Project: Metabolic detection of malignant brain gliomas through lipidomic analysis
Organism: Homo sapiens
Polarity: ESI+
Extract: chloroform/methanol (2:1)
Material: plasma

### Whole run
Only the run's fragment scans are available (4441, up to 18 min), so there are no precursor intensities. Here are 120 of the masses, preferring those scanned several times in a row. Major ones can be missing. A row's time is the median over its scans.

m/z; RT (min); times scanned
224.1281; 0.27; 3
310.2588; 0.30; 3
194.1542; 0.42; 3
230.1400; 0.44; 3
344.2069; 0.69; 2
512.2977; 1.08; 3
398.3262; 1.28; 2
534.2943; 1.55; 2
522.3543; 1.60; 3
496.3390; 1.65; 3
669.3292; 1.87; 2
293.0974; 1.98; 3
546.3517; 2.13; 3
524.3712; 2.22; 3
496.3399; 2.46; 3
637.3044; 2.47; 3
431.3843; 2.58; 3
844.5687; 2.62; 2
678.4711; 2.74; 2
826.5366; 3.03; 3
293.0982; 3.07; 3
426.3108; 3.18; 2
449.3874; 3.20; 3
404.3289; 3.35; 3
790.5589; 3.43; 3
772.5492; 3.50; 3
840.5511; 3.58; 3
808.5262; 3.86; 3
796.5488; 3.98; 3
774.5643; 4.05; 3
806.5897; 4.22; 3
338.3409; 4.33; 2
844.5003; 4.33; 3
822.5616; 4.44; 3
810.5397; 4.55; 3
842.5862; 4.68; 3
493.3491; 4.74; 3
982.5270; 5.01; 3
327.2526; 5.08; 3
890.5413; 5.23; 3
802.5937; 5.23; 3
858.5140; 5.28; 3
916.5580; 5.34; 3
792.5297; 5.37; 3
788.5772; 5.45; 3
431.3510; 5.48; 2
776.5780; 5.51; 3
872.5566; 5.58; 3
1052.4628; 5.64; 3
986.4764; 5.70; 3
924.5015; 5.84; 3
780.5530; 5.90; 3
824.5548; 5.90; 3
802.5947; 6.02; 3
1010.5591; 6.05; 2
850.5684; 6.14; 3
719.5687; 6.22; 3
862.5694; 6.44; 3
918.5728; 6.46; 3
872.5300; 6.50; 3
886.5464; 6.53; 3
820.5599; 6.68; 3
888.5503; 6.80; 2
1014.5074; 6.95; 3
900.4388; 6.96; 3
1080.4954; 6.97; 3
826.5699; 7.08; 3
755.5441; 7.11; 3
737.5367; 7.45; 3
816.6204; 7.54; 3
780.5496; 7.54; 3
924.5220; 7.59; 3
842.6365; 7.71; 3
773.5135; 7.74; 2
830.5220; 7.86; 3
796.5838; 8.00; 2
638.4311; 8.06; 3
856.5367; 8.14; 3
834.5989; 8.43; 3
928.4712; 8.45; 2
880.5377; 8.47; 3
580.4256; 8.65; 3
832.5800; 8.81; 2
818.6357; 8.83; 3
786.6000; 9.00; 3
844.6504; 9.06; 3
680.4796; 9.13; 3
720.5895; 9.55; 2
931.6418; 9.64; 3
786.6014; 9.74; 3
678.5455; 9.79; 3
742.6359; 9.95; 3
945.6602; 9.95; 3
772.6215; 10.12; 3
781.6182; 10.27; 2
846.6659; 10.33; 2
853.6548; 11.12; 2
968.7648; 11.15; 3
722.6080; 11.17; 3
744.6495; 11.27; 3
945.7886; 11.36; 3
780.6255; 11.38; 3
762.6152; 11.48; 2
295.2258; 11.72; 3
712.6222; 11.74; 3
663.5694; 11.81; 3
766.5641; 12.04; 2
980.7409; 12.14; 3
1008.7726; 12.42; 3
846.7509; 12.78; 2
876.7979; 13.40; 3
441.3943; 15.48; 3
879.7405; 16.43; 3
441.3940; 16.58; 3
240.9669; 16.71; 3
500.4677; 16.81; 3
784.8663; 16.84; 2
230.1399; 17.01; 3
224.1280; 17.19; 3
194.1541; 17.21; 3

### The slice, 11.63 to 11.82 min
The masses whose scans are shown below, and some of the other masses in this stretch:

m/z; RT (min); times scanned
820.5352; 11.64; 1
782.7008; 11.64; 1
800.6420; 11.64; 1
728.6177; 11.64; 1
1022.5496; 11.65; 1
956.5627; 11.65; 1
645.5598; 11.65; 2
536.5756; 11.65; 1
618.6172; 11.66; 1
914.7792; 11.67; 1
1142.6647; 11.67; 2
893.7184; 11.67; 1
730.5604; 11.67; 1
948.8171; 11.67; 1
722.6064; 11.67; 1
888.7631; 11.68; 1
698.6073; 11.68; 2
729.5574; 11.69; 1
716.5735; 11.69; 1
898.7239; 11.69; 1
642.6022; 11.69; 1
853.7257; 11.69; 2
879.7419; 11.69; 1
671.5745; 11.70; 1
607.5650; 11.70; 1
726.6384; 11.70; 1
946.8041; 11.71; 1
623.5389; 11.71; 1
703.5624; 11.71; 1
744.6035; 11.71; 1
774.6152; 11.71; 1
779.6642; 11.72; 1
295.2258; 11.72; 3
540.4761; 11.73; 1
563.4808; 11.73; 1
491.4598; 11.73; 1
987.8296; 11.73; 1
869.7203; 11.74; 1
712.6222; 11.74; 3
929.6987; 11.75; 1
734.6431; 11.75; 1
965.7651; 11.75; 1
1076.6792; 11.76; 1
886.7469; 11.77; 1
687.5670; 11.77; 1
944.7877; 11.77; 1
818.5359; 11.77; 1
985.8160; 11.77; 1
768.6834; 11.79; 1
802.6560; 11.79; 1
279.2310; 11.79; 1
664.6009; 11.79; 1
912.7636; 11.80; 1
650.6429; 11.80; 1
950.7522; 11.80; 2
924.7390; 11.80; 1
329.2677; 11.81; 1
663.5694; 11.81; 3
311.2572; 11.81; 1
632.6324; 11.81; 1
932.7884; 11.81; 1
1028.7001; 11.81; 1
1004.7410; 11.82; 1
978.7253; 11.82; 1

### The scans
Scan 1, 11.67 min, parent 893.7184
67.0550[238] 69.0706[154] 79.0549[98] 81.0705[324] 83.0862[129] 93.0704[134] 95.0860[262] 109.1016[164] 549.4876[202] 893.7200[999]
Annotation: Tentative composition C55H98NaO7+.
Peaks: 893.7200 = C55H98NaO7+ precursor; 109.1016 = C8H13+; 95.0860 = C7H11+; 93.0704 = C7H9+; 83.0862 = C6H11+; 81.0705 = C6H9+; 79.0549 = C6H7+; 69.0706 = C5H9+; 67.0550 = C5H7+

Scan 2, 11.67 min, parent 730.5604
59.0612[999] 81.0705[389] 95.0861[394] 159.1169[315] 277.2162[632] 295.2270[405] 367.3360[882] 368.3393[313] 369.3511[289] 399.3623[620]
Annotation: Low-mass fragments fit 159.1169 C12H15+, 95.0861 C7H11+, 81.0705 C6H9+, 59.0612 C2H7N2+.

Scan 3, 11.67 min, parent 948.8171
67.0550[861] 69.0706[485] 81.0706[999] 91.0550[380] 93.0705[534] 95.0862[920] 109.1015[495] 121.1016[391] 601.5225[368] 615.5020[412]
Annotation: Low-mass fragments fit 121.1016 C9H13+, 109.1015 C8H13+, 95.0862 C7H11+, 93.0705 C7H9+, 91.0550 C7H7+, 81.0706 C6H9+, 69.0706 C5H9+, 67.0550 C5H7+. Commonly read as 91.0550 (benzyl or tropylium), though other structures fit.

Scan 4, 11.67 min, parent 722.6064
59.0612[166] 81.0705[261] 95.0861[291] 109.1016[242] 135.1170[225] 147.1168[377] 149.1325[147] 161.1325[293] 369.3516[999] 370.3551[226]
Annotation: Likely the lipid CE 20:4;O2 (C47H76O4, [M+NH4]+).
Peaks: 369.3516 = C27H45+; 161.1325 = C12H17+; 149.1325 = C11H17+; 147.1168 = C11H15+; 135.1170 = C10H15+; 109.1016 = C8H13+; 95.0861 = C7H11+; 81.0705 = C6H9+

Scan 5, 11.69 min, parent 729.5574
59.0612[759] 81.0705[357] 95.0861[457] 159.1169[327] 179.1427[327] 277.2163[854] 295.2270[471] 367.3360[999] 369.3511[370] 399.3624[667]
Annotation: Ion C47H78KO3+, likely [M+K]+ of C47H78O3; structure open. Another ion of the same compound would help confirm this.
Peaks: 399.3624 = C28H47O+; 369.3511 = C27H45+; 367.3360 = C27H43+; 295.2270 = C18H31O3+; 277.2163 = C18H29O2+; 179.1427 = C12H19O+; 159.1169 = C12H15+; 95.0861 = C7H11+; 81.0705 = C6H9+

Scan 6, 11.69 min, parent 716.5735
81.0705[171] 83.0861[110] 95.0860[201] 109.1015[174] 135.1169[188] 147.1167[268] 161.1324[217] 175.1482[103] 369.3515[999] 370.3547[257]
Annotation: Low-mass fragments fit 161.1324 C12H17+, 147.1167 C11H15+, 135.1169 C10H15+, 109.1015 C8H13+, 95.0860 C7H11+, 83.0861 C6H11+, 81.0705 C6H9+.

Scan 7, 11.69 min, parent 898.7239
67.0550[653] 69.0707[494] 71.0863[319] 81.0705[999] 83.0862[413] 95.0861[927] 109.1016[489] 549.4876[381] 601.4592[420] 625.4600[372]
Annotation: Low-mass fragments fit 109.1016 C8H13+, 95.0861 C7H11+, 83.0862 C6H11+, 81.0705 C6H9+, 71.0863 C5H11+, 69.0707 C5H9+, 67.0550 C5H7+. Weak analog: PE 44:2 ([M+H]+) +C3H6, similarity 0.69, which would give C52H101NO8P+.

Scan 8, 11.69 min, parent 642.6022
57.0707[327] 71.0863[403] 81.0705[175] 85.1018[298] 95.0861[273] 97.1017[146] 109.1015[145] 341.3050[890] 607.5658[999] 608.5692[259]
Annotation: [M+NH4]+ of DG 18:0_18:0, C39H76O5 (rule-based lipid annotation).
Peaks: 607.5658 = C39H75O4+ (H2O + NH3 lost); 341.3050 = C21H41O3+; 109.1015 = C8H13+; 97.1017 = C7H13+; 95.0861 = C7H11+; 85.1018 = C6H13+; 81.0705 = C6H9+; 71.0863 = C5H11+; 57.0707 = C4H9+

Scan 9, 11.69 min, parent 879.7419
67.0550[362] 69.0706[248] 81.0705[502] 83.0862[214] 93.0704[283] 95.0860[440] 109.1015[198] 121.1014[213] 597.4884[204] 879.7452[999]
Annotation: Tentative composition C57H99O6+.
Peaks: 879.7452 = C57H99O6+ precursor; 597.4884 = C39H65O4+; 121.1014 = C9H13+; 109.1015 = C8H13+; 95.0860 = C7H11+; 93.0704 = C7H9+; 83.0862 = C6H11+; 81.0705 = C6H9+; 69.0706 = C5H9+; 67.0550 = C5H7+

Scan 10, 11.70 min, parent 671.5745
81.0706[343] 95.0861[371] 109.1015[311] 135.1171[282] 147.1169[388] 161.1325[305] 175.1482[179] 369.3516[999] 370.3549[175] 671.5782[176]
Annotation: Low-mass fragments fit 161.1325 C12H17+, 147.1169 C11H15+, 135.1171 C10H15+, 109.1015 C8H13+, 95.0861 C7H11+, 81.0706 C6H9+. Formula candidates: C47H75O2+, score 0.50.

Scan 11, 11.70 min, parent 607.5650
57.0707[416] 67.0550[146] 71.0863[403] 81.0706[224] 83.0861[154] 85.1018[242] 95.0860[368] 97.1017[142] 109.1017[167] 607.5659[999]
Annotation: Elutes with scan 8, and together they fit one molecule, C39H76O5, as [M+NH4]+ there and [M+H-H2O]+ here. That would make the ion C39H75O4+.
Peaks: 607.5659 = C39H75O4+ precursor; 109.1017 = C8H13+; 97.1017 = C7H13+; 95.0860 = C7H11+; 85.1018 = C6H13+; 83.0861 = C6H11+; 81.0706 = C6H9+; 71.0863 = C5H11+; 67.0550 = C5H7+; 57.0707 = C4H9+

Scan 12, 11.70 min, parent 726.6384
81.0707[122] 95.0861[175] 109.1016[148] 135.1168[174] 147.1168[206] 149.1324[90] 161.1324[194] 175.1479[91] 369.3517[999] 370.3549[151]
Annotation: Ion C47H84NO4+, likely [M+NH4]+ of C47H80O4; structure open.
Peaks: 369.3517 = C27H45+; 175.1479 = C13H19+; 161.1324 = C12H17+; 149.1324 = C11H17+; 147.1168 = C11H15+; 135.1168 = C10H15+; 109.1016 = C8H13+; 95.0861 = C7H11+; 81.0707 = C6H9+

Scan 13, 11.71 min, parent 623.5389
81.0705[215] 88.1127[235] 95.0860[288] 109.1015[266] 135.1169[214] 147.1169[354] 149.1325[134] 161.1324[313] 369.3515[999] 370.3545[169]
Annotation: Tentatively the lipid CE 15:2;O (C42H70O3, [M+H]+).
Peaks: 369.3515 = C27H45+; 161.1324 = C12H17+; 149.1325 = C11H17+; 147.1169 = C11H15+; 135.1169 = C10H15+; 109.1015 = C8H13+; 95.0860 = C7H11+; 81.0705 = C6H9+

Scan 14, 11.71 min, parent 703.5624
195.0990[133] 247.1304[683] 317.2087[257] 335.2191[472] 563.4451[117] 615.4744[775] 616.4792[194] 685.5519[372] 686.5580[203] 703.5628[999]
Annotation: Likely the lipid CE 18:2;O2 (C45H76O4, [M+Na]+).
Peaks: 703.5628 = C45H76NaO4+ precursor; 685.5519 = C45H74NaO3+ (H2O lost); 615.4744 = C40H64NaO3+ (C5H12O lost); 335.2191 = C18H32NaO4+; 317.2087 = C18H30NaO3+; 247.1304 = C13H20NaO3+; 195.0990 = C9H16NaO3+

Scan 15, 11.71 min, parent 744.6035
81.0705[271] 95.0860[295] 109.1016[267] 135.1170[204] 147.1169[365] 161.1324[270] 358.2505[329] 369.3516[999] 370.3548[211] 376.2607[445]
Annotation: Low-mass fragments fit 161.1324 C12H17+, 147.1169 C11H15+, 135.1170 C10H15+, 109.1016 C8H13+, 95.0860 C7H11+, 81.0705 C6H9+.

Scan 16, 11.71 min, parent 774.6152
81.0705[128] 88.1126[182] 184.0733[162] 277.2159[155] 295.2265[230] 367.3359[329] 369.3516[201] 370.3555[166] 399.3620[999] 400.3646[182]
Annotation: Low-mass fragments fit 88.1126 C5H14N+, 81.0705 C6H9+.

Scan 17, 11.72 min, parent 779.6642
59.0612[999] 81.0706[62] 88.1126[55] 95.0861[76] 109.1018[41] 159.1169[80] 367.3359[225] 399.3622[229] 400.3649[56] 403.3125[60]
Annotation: Tentative composition C50H87N2O4+. Another ion of the same compound would help confirm this.
Peaks: 403.3125 = C28H39N2+; 399.3622 = C28H47O+; 367.3359 = C27H43+; 159.1169 = C12H15+; 109.1018 = C8H13+; 95.0861 = C7H11+; 88.1126 = C5H14N+; 81.0706 = C6H9+; 59.0612 = C2H7N2+

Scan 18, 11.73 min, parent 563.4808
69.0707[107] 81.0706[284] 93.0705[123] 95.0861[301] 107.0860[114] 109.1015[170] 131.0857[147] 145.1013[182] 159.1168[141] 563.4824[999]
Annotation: Precursor ion composition C39H63O2+; no structure assigned.
Peaks: 563.4824 = C39H63O2+ precursor; 159.1168 = C12H15+; 145.1013 = C11H13+; 131.0857 = C10H11+; 109.1015 = C8H13+; 107.0860 = C8H11+; 95.0861 = C7H11+; 93.0705 = C7H9+; 81.0706 = C6H9+; 69.0707 = C5H9+

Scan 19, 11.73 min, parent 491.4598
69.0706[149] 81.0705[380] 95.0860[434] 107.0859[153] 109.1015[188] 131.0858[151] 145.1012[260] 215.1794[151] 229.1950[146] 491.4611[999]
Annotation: Low-mass fragments fit 145.1012 C11H13+, 131.0858 C10H11+, 109.1015 C8H13+, 107.0859 C8H11+, 95.0860 C7H11+, 81.0705 C6H9+, 69.0706 C5H9+. Formula candidates: C31H59N2O2+, score 0.09.

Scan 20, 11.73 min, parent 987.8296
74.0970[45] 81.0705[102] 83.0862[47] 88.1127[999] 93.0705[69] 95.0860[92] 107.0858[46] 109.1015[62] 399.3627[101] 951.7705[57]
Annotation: Low-mass fragments fit 109.1015 C8H13+, 95.0860 C7H11+, 93.0705 C7H9+, 88.1127 C5H14N+, 81.0705 C6H9+.

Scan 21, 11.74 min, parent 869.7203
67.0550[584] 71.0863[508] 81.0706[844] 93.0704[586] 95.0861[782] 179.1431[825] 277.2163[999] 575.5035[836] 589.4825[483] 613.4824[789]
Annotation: Tentative composition C55H97O7+.
Peaks: 613.4824 = C39H65O5+; 589.4825 = C37H65O5+; 575.5035 = C37H67O4+; 277.2163 = C18H29O2+; 179.1431 = C12H19O+; 95.0861 = C7H11+; 93.0704 = C7H9+; 81.0706 = C6H9+; 71.0863 = C5H11+; 67.0550 = C5H7+

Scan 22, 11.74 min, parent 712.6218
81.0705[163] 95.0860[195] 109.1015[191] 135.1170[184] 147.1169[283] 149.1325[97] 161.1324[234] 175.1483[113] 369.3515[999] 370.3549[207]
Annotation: Tentatively CCCCCCCCC=CCCCCCCCC(=O)OC(=O)OC1CCC2(C)C(=CCC3C2CCC2(C)C(C(C)CCCC(C)C)CCC32)C1 or a related isomer (C46H78O4, [M+NH4]+). Class: Steroids and steroid derivatives.
Peaks: 369.3515 = C27H45+; 175.1483 = C13H19+; 161.1324 = C12H17+; 149.1325 = C11H17+; 147.1169 = C11H15+; 135.1170 = C10H15+; 109.1015 = C8H13+; 95.0860 = C7H11+; 81.0705 = C6H9+

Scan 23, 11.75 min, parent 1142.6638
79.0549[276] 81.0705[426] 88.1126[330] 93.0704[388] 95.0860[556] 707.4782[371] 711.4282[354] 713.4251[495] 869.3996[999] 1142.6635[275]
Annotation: Low-mass fragments fit 95.0860 C7H11+, 93.0704 C7H9+, 88.1126 C5H14N+, 81.0705 C6H9+, 79.0549 C6H7+.

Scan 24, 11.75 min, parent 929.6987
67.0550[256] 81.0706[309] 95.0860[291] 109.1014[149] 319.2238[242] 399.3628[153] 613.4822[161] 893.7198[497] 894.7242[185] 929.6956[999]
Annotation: Low-mass fragments fit 109.1014 C8H13+, 95.0860 C7H11+, 81.0706 C6H9+, 67.0550 C5H7+.

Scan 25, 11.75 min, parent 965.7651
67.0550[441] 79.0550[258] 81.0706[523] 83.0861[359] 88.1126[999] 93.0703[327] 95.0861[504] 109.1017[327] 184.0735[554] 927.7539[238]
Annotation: Low-mass fragments fit 109.1017 C8H13+, 95.0861 C7H11+, 93.0703 C7H9+, 88.1126 C5H14N+, 83.0861 C6H11+, 81.0706 C6H9+, 79.0550 C6H7+, 67.0550 C5H7+.

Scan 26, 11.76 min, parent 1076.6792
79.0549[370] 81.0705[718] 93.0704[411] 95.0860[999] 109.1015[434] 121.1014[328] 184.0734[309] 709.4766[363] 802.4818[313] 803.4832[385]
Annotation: Low-mass fragments fit 121.1014 C9H13+, 109.1015 C8H13+, 95.0860 C7H11+, 93.0704 C7H9+, 81.0705 C6H9+, 79.0549 C6H7+.

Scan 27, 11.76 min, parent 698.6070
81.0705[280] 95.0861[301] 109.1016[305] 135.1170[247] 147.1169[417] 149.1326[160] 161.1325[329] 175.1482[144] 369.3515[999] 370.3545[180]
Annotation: Appears at about the same time as scan 14, and the two masses fit one molecule, C45H76O4, as [M+Na]+ there and [M+NH4]+ here. The ion is then C45H80NO4+.
Peaks: 369.3515 = C27H45+; 175.1482 = C13H19+; 161.1325 = C12H17+; 149.1326 = C11H17+; 147.1169 = C11H15+; 135.1170 = C10H15+; 109.1016 = C8H13+; 95.0861 = C7H11+; 81.0705 = C6H9+

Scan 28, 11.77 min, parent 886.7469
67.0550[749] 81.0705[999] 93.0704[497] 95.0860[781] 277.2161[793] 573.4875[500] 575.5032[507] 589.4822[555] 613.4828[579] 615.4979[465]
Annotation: Tentative composition C55H100NO7+.
Peaks: 615.4979 = C39H67O5+; 613.4828 = C39H65O5+; 589.4822 = C37H65O5+; 575.5032 = C37H67O4+; 573.4875 = C37H65O4+; 277.2161 = C18H29O2+; 95.0860 = C7H11+; 93.0704 = C7H9+; 81.0705 = C6H9+; 67.0550 = C5H7+

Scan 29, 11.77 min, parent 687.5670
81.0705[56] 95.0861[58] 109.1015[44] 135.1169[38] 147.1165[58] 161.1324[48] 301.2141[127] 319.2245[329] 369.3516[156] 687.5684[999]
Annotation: Tentative composition C45H76NaO3+.
Peaks: 687.5684 = C45H76NaO3+ precursor; 319.2245 = C18H32NaO3+; 301.2141 = C18H30NaO2+; 161.1324 = C12H17+; 147.1165 = C11H15+; 135.1169 = C10H15+; 109.1015 = C8H13+; 95.0861 = C7H11+; 81.0705 = C6H9+

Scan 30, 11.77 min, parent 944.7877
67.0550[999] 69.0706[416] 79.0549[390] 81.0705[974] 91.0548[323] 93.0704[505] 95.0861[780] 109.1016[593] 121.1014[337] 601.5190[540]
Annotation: Low-mass fragments fit 121.1014 C9H13+, 109.1016 C8H13+, 95.0861 C7H11+, 93.0704 C7H9+, 91.0548 C7H7+, 81.0705 C6H9+, 79.0549 C6H7+, 69.0706 C5H9+, 67.0550 C5H7+. Commonly read as 91.0548 (benzyl or tropylium), though other structures fit.

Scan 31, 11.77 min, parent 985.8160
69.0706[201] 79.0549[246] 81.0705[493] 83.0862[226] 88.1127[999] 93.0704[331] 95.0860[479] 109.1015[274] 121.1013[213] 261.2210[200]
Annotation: Low-mass fragments fit 121.1013 C9H13+, 109.1015 C8H13+, 95.0860 C7H11+, 93.0704 C7H9+, 88.1127 C5H14N+, 83.0862 C6H11+, 81.0705 C6H9+, 79.0549 C6H7+, 69.0706 C5H9+.

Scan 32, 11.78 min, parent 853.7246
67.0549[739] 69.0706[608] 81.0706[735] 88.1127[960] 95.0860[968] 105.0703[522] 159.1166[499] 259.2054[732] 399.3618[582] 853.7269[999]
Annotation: Tentative composition C55H97O6+. Another ion of the same compound would help confirm this.
Peaks: 853.7269 = C55H97O6+ precursor; 399.3618 = C28H47O+; 259.2054 = C18H27O+; 159.1166 = C12H15+; 105.0703 = C8H9+; 95.0860 = C7H11+; 81.0706 = C6H9+; 69.0706 = C5H9+; 67.0549 = C5H7+

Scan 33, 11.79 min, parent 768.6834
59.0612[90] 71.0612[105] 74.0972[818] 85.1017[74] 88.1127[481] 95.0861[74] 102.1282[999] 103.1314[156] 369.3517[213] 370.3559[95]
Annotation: Low-mass fragments fit 102.1282 C6H16N+, 95.0861 C7H11+, 88.1127 C5H14N+, 85.1017 C6H13+, 74.0972 C4H12N+, 71.0612 C3H7N2+, 59.0612 C2H7N2+.

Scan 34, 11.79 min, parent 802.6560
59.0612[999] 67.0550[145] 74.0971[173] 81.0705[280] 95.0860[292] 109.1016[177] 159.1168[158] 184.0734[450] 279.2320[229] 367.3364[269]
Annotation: Low-mass fragments fit 159.1168 C12H15+, 109.1016 C8H13+, 95.0860 C7H11+, 81.0705 C6H9+, 74.0971 C4H12N+, 67.0550 C5H7+, 59.0612 C2H7N2+.

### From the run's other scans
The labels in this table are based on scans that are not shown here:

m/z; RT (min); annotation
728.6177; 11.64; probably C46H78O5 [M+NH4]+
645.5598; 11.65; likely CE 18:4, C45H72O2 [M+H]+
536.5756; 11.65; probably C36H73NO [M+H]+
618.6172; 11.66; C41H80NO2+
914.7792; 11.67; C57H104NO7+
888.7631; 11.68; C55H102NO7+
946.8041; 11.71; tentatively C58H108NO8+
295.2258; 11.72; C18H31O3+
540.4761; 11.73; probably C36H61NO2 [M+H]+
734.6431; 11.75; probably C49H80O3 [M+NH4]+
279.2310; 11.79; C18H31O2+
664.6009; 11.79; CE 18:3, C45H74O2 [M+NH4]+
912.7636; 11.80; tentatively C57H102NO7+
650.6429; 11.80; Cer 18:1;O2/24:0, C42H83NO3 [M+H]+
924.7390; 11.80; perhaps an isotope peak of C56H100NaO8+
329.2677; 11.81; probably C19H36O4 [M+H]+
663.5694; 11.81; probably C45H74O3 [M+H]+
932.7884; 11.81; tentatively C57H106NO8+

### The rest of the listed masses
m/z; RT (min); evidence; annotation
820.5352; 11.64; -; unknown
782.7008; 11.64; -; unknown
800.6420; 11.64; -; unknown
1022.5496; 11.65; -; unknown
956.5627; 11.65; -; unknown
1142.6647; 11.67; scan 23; unknown
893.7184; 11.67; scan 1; tentatively C55H98NaO7+
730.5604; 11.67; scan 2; unknown
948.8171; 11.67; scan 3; unknown
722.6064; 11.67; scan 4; likely CE 20:4;O2, C47H76O4 [M+NH4]+
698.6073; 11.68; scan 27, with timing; probably [M+NH4]+ of the molecule that gives 703.5624 (likely CE 18:2;O2)
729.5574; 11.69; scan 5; probably C47H78O3 [M+K]+
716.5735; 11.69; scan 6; unknown
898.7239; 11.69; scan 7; unknown
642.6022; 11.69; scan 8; DG 18:0_18:0, C39H76O5 [M+NH4]+
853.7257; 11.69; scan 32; tentatively C55H97O6+
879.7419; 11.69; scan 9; tentatively C57H99O6+
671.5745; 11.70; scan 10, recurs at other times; unknown (perhaps background, or a peak's tail)
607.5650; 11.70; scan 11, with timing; probably [M+H-H2O]+ of the molecule that gives 642.6022 (DG 18:0_18:0)
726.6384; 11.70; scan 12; probably C47H80O4 [M+NH4]+
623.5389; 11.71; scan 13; tentatively CE 15:2;O, C42H70O3 [M+H]+
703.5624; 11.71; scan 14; likely CE 18:2;O2, C45H76O4 [M+Na]+
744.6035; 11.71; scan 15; unknown
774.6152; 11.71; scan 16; unknown
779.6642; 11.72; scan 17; tentatively C50H87N2O4+
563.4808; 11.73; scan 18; C39H63O2+
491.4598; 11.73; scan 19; unknown
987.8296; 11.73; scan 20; unknown
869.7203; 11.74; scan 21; tentatively C55H97O7+
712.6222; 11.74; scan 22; tentatively CCCCCCCCC=CCCCCCCCC(=O)OC(=O)OC1CCC2(C)C(=CCC3C2CCC2(C)C(C(C)CCCC(C)C)CCC32)C1 or an isomer, C46H78O4 [M+NH4]+
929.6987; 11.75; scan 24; unknown
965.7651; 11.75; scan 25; unknown
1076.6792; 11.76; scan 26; unknown
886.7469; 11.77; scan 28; tentatively C55H100NO7+
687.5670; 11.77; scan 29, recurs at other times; tentatively C45H76NaO3+ (perhaps background, or a peak's tail)
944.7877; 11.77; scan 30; unknown
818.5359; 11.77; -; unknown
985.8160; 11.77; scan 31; unknown
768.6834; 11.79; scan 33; unknown
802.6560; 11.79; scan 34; unknown
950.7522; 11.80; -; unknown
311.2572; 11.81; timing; probably [M+H-H2O]+ of the molecule that gives 329.2677 (C19H36O4)
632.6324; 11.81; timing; probably [M+H-H2O]+ of the molecule that gives 650.6429 (Cer 18:1;O2/24:0)
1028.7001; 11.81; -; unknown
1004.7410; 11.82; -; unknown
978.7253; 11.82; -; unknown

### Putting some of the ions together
- At 11.69 min, 2 masses probably come from one molecule, DG 18:0_18:0 (C39H76O5): 642.6022 [M+NH4]+ and 607.5650 [M+H-H2O]+.
- At 11.71 min, 2 masses probably come from one molecule, likely CE 18:2;O2 (C45H76O4): 703.5624 [M+Na]+ and 698.6073 [M+NH4]+.
- At 11.80 min, 2 masses probably come from one molecule, Cer 18:1;O2/24:0 (C42H83NO3): 650.6429 [M+H]+ and 632.6324 [M+H-H2O]+.
- At 11.81 min, 2 masses probably come from one molecule, C19H36O4: 329.2677 [M+H]+ and 311.2572 [M+H-H2O]+.